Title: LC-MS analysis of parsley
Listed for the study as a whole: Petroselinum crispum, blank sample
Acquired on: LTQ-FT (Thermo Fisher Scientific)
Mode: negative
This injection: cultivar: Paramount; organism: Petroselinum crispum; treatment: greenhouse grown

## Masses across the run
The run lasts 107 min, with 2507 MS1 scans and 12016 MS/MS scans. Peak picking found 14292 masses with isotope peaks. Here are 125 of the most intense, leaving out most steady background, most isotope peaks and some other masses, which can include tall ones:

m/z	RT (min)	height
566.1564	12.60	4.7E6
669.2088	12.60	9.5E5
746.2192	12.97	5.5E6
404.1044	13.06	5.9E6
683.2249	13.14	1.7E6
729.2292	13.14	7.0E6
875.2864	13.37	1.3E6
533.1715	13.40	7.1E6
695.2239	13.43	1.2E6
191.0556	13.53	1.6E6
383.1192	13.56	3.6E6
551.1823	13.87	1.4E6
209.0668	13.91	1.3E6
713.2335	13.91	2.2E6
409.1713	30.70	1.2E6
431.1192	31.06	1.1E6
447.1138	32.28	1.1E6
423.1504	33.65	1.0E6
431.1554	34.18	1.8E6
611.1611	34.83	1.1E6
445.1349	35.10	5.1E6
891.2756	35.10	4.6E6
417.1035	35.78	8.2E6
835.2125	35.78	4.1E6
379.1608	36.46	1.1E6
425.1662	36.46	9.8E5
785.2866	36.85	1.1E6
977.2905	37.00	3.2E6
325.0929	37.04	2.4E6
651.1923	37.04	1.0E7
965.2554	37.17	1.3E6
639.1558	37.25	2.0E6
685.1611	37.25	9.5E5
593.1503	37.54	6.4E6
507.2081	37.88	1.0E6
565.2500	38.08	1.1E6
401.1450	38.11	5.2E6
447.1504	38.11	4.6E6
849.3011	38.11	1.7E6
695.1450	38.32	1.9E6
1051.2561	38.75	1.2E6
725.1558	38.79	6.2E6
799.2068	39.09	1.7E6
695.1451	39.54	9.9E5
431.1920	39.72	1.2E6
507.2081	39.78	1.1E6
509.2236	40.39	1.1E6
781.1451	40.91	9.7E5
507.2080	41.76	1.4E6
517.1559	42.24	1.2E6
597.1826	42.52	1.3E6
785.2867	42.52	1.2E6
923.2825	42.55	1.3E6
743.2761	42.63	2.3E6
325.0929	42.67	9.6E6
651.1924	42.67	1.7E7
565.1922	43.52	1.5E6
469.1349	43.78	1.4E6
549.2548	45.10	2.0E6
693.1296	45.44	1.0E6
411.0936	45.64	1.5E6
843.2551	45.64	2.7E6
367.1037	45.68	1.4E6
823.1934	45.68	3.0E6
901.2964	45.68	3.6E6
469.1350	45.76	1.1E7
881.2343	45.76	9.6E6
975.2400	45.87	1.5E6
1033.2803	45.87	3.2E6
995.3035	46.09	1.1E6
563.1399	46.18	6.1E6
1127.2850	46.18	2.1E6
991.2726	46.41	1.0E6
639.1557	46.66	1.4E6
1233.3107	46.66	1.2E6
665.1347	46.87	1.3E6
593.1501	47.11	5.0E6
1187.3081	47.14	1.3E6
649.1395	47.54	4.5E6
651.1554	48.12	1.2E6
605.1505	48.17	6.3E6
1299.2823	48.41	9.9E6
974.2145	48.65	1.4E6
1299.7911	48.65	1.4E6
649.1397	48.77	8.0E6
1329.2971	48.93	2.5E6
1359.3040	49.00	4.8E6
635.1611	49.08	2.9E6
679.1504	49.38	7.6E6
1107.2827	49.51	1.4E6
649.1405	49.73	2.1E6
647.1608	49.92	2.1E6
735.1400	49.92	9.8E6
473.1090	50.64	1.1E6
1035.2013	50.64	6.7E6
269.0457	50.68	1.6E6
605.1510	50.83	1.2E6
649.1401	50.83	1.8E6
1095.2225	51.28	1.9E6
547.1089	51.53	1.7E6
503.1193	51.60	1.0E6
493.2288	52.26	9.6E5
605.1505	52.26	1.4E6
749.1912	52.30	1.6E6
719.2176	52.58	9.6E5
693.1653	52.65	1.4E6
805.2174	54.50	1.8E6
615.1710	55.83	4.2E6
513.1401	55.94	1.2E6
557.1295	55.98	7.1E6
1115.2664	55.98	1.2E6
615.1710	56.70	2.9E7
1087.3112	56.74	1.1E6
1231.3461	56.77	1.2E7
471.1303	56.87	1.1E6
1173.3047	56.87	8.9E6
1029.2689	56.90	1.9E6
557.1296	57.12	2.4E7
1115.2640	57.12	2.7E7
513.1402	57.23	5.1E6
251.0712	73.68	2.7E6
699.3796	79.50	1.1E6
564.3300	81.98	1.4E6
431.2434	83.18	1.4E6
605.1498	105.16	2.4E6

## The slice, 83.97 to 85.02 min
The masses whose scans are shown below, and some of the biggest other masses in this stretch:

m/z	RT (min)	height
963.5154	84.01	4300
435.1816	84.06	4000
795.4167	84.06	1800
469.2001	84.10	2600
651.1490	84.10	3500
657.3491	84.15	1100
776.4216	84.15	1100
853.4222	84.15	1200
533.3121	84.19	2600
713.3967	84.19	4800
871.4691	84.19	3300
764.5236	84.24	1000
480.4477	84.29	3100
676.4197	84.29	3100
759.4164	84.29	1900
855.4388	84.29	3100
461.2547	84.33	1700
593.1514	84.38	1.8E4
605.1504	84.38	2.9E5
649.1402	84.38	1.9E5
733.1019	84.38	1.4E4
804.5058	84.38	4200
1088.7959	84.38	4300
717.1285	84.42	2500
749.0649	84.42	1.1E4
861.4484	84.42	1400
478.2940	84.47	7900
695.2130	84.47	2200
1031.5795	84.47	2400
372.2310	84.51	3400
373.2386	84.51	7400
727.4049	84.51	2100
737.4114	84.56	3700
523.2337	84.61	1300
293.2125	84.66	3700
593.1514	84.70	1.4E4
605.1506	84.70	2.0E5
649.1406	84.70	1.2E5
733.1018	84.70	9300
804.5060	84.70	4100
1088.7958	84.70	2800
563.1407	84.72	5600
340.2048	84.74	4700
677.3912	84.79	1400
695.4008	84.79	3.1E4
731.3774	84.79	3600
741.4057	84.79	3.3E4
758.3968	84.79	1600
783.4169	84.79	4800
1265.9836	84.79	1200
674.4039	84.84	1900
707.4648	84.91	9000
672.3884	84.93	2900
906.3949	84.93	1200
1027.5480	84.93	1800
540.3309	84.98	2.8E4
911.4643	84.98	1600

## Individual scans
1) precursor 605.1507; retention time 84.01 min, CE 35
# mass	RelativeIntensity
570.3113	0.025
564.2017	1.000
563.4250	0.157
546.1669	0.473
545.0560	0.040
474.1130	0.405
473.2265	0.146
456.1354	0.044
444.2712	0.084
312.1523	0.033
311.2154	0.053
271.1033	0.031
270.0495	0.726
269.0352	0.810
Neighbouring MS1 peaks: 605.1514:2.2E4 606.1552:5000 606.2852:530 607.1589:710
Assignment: Best ion formula, uncertain: C28H29O15-. A better scan would help confirm this. Some main peaks are unassigned, so the spectrum may be mixed.

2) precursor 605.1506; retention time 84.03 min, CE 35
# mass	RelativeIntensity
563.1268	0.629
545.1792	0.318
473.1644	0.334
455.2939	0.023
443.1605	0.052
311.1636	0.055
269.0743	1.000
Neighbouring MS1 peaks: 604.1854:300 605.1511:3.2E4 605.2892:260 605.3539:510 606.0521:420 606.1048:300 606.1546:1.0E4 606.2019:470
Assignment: Best ion formula, uncertain: C28H29O15-. A better scan would help confirm this. Some main peaks are unassigned, so the spectrum may be mixed.

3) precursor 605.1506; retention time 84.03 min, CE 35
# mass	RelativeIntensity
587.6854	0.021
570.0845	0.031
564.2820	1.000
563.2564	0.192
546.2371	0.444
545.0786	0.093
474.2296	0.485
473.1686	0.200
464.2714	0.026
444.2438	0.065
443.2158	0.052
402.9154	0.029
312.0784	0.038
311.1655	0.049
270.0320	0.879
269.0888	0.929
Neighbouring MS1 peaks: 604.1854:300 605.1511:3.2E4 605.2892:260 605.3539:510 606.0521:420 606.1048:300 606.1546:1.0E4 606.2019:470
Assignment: Best ion formula, uncertain: C28H29O15-. A better scan would help confirm this. Some main peaks are unassigned, so the spectrum may be mixed.

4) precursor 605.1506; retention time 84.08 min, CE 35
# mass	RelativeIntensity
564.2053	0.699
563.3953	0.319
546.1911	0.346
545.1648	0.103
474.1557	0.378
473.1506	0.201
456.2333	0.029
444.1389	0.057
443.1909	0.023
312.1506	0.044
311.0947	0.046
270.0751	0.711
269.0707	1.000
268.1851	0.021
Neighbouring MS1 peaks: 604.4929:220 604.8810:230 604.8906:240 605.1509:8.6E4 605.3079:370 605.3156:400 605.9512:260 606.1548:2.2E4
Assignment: Best ion formula, uncertain: C28H29O15-. A better scan would help confirm this. Some main peaks are unassigned, so the spectrum may be mixed.

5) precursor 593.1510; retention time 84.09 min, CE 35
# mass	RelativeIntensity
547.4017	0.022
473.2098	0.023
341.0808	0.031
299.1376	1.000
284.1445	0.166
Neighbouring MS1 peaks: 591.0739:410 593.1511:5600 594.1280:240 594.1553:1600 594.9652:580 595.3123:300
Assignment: Best ion formula, uncertain: C27H29O15-. A better scan would help confirm this.

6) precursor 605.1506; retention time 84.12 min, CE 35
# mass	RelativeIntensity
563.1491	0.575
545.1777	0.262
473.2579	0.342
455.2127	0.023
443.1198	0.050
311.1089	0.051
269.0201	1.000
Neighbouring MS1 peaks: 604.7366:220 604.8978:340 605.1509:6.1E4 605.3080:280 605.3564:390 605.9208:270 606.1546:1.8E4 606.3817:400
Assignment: Best ion formula, uncertain: C28H29O15-. A better scan would help confirm this. Some main peaks are unassigned, so the spectrum may be mixed.

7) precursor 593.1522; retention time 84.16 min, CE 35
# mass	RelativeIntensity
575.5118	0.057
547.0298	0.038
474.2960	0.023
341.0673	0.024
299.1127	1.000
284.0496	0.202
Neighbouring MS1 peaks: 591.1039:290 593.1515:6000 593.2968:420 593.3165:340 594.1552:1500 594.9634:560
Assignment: Best ion formula, uncertain: C27H29O15-. A better scan would help confirm this.
Chance of each structure for C27H30O15 [M-H]-: COc1cc(-c2cc(=O)c3c(O)cc(OC4OC(CO)C(O)C(O)C4OC4OC(CO)C(O)C4O)cc3o2)ccc1O (8%); 3'-Methoxyapiin, COc1cc(-c2cc(=O)c3c(O)cc(OC4OC(CO)C(O)C(O)C4OC4OCC(O)(CO)C4O)cc3o2)ccc1O (4%); COc1c(OC2OC(COC3OCC(O)(CO)C3O)C(O)C(O)C2O)cc2occ(-c3ccc(O)cc3)c(=O)c2c1O (4%); COc1ccc(-c2cc(=O)c3c(O)cc(OC4OC(COC5OCC(O)C(O)C5O)C(O)C(O)C4O)cc3o2)cc1O (3%); COc1cc(OC2OC(COC3OCC(O)(CO)C3O)C(O)C(O)C2O)c2c(-c3ccc(O)c(O)c3)cc(=O)oc2c1 (3%); not listed (78%)
Peak assignments: m/z 299.1127 C14H19O7-

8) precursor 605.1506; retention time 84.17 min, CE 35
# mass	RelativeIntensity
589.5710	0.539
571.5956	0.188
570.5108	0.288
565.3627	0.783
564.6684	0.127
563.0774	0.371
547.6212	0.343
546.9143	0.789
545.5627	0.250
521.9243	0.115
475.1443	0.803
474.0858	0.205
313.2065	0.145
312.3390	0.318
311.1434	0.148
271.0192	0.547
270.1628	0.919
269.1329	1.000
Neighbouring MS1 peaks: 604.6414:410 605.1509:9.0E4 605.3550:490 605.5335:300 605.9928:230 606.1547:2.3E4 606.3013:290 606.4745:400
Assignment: Best ion formula, uncertain: C28H29O15-. Some main peaks are unassigned, so the spectrum may be mixed.

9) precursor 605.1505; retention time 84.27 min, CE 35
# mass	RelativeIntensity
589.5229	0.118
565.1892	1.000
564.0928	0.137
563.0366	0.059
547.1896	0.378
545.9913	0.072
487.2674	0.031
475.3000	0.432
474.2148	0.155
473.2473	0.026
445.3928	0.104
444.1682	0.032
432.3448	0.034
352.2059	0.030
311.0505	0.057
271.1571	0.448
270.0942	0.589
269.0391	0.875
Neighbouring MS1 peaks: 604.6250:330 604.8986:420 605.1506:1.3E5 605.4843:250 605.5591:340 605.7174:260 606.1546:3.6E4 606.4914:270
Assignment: Best ion formula, uncertain: C28H29O15-. Some main peaks are unassigned, so the spectrum may be mixed.

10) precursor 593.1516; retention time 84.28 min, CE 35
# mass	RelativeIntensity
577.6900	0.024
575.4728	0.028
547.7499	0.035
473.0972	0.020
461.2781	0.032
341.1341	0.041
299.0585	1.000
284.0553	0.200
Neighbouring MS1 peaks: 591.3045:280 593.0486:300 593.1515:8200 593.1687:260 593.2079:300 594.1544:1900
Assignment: Best ion formula, uncertain: C27H29O15-.

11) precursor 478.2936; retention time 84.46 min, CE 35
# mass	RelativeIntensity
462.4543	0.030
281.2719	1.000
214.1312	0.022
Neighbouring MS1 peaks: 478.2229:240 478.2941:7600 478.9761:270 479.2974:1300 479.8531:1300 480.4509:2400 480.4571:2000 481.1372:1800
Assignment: A weak lead: LPE 18:1, C23H46NO7P, [M-H]-. A better scan would help confirm this.

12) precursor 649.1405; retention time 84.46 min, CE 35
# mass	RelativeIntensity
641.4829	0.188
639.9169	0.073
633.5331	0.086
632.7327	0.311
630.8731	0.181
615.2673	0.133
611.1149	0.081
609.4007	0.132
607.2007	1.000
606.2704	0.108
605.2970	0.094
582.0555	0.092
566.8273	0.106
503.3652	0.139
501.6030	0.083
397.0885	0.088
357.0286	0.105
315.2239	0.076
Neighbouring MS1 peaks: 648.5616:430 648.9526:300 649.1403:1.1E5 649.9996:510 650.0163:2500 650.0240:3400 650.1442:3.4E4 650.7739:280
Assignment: Best ion formula, uncertain: C29H29O17-. Some main peaks are unassigned, so the spectrum may be mixed.

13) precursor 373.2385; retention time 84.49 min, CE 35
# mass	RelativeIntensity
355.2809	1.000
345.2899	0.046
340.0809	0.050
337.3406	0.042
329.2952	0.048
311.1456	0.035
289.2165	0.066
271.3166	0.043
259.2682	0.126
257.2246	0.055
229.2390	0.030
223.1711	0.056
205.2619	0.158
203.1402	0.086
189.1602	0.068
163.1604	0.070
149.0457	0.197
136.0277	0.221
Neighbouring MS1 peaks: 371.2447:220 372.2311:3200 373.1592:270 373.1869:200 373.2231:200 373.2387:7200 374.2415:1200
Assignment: Best ion formula, uncertain: C23H33O4-. A better scan would help confirm this. Some main peaks are unassigned, so the spectrum may be mixed.

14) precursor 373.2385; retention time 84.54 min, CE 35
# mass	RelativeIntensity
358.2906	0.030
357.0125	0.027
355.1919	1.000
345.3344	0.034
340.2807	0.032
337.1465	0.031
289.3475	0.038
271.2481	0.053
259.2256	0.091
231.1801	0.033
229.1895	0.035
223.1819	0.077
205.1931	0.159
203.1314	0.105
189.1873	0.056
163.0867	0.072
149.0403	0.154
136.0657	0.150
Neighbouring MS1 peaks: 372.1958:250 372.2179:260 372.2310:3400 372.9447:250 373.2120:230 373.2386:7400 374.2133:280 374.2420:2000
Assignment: Best ion formula, uncertain: C23H33O4-. A better scan would help confirm this. Some main peaks are unassigned, so the spectrum may be mixed.

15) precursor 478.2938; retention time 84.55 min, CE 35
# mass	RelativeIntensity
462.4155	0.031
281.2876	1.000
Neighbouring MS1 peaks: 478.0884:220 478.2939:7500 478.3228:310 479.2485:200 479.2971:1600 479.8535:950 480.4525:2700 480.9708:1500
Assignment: Best ion formula, uncertain: C23H45NO7P-. A better scan would help confirm this.

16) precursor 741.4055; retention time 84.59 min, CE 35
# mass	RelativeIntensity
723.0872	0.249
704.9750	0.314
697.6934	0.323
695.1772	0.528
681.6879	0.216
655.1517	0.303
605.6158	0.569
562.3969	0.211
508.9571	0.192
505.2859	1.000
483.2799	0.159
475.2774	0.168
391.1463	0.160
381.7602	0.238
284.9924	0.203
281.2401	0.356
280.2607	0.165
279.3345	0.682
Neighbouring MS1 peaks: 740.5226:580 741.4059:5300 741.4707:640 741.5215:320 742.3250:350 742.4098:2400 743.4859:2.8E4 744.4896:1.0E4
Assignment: Best ion formula, uncertain: C38H61O14-. Some main peaks are unassigned, so the spectrum may be mixed.

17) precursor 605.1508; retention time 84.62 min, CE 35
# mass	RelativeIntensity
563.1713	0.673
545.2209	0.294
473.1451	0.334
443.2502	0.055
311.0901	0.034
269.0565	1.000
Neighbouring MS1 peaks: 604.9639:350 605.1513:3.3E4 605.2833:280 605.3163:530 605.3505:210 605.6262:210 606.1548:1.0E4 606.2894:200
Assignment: Best ion formula, uncertain: C28H29O15-. Some main peaks are unassigned, so the spectrum may be mixed.

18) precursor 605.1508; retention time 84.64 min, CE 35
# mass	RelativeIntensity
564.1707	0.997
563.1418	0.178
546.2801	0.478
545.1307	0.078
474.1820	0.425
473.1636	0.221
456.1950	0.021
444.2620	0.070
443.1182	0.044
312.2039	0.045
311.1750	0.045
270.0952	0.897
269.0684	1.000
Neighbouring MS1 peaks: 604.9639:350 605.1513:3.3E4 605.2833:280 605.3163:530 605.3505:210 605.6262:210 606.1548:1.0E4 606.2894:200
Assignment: Best ion formula, uncertain: C28H29O15-. A better scan would help confirm this. Some main peaks are unassigned, so the spectrum may be mixed.

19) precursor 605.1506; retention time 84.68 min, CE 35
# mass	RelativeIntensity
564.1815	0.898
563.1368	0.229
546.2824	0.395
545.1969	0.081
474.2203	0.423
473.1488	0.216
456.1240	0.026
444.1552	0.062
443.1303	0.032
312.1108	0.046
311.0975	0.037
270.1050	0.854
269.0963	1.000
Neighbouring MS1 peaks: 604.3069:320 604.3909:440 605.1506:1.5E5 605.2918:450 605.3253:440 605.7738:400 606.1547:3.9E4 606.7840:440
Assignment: Best ion formula, uncertain: C28H29O15-. A better scan would help confirm this.

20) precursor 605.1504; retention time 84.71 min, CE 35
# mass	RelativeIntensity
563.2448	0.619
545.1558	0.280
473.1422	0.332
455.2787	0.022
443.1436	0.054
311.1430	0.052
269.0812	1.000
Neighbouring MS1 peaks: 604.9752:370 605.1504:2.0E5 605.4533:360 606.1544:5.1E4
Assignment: Best ion formula, uncertain: C28H29O15-. A better scan would help confirm this.

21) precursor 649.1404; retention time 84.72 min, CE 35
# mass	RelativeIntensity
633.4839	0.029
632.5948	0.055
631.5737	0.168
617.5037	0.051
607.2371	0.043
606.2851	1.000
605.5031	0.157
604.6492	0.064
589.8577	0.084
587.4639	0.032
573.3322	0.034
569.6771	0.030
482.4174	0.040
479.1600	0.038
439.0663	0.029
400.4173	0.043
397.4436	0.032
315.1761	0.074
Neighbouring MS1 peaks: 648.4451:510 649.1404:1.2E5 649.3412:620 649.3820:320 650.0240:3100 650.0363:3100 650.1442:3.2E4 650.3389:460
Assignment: Best ion formula, uncertain: C29H29O17-. Some main peaks are unassigned, so the spectrum may be mixed.

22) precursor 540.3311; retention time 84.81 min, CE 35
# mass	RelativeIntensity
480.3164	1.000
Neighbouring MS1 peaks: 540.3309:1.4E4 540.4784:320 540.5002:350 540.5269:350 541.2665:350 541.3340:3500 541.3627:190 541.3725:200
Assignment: Best ion formula, uncertain: C25H51NO9P-.

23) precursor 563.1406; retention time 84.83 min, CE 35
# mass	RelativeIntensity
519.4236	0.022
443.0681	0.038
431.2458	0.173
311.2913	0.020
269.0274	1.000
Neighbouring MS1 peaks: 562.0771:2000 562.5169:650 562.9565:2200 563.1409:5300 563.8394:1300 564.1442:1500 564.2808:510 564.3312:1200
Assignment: Best ion formula, uncertain: C26H27O14-. Some main peaks are unassigned, so the spectrum may be mixed.

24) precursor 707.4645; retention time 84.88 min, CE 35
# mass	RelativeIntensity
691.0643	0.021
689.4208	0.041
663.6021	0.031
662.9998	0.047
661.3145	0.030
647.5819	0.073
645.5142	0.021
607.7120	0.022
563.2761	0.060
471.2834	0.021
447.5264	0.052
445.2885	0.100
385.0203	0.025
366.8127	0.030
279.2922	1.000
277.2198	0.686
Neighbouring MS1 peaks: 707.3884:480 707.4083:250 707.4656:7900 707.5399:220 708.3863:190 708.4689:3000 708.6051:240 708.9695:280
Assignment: Best ion formula, uncertain: C38H69NaO8P-. This ion alone may not settle the call. Some main peaks are unassigned, so the spectrum may be mixed.

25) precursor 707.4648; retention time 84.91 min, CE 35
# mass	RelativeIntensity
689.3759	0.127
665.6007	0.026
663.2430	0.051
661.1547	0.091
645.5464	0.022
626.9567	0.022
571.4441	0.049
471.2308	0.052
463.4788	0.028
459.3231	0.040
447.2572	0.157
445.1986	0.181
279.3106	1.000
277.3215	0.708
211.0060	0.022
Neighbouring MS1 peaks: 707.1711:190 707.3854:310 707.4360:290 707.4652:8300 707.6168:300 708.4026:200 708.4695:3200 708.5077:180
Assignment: Best ion formula, uncertain: C38H69NaO8P-. This ion alone may not settle the call. Some main peaks are unassigned, so the spectrum may be mixed.

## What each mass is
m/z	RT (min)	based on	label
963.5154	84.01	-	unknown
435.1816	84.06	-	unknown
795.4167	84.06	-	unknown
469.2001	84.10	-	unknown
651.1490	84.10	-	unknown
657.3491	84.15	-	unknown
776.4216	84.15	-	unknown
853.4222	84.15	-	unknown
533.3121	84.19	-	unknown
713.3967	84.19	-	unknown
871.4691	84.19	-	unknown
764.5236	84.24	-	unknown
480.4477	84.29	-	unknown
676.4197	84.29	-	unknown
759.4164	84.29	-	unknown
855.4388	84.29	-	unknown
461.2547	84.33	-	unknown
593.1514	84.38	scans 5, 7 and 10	tentatively C27H29O15-
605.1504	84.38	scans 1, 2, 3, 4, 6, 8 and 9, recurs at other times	tentatively C28H29O15- (the spectrum may be mixed) (perhaps background, or a peak's tail)
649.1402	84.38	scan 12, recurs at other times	tentatively C29H29O17- (the spectrum may be mixed) (perhaps background, or a peak's tail)
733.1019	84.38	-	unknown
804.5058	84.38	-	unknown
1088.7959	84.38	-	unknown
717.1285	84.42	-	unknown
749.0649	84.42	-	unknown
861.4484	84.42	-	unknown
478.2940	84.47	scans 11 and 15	tentatively LPE 18:1, C23H46NO7P [M-H]-
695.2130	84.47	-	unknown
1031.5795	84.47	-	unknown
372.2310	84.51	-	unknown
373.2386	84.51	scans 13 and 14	tentatively C23H33O4- (the spectrum may be mixed)
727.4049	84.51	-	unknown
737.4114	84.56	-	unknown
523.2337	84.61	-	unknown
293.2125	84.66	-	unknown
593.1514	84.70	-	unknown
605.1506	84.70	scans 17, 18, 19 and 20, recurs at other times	tentatively C28H29O15- (the spectrum may be mixed) (perhaps background, or a peak's tail)
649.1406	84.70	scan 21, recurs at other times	tentatively C29H29O17- (the spectrum may be mixed) (perhaps background, or a peak's tail)
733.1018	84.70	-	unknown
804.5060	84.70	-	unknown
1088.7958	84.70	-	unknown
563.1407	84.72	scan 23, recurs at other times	tentatively C26H27O14- (the spectrum may be mixed) (perhaps background, or a peak's tail)
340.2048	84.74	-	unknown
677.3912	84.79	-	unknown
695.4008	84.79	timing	probably [M-H]- of the molecule that gives 741.4057 (tentatively C37H60O12)
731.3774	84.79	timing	probably [M+Cl]- of the molecule that gives 741.4057 (tentatively C37H60O12)
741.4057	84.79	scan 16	tentatively C38H61O14- (the spectrum may be mixed), which with 695.4008, 731.3774 and 758.3968 fits [M+HCOO]- of C37H60O12
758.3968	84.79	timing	probably [M+NO3]- of the molecule that gives 741.4057 (tentatively C37H60O12)
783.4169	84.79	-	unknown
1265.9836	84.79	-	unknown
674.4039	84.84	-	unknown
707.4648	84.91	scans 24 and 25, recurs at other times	tentatively C38H69NaO8P- (the spectrum may be mixed) (perhaps background, or a peak's tail)
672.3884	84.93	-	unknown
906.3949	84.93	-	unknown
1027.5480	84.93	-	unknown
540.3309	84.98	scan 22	tentatively C25H51NO9P-
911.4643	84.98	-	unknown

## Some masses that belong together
- At 84.79 min, 4 masses probably come from one molecule, C37H60O12: 741.4057 [M+HCOO]-, 695.4008 [M-H]-, 731.3774 [M+Cl]- and 758.3968 [M+NO3]-.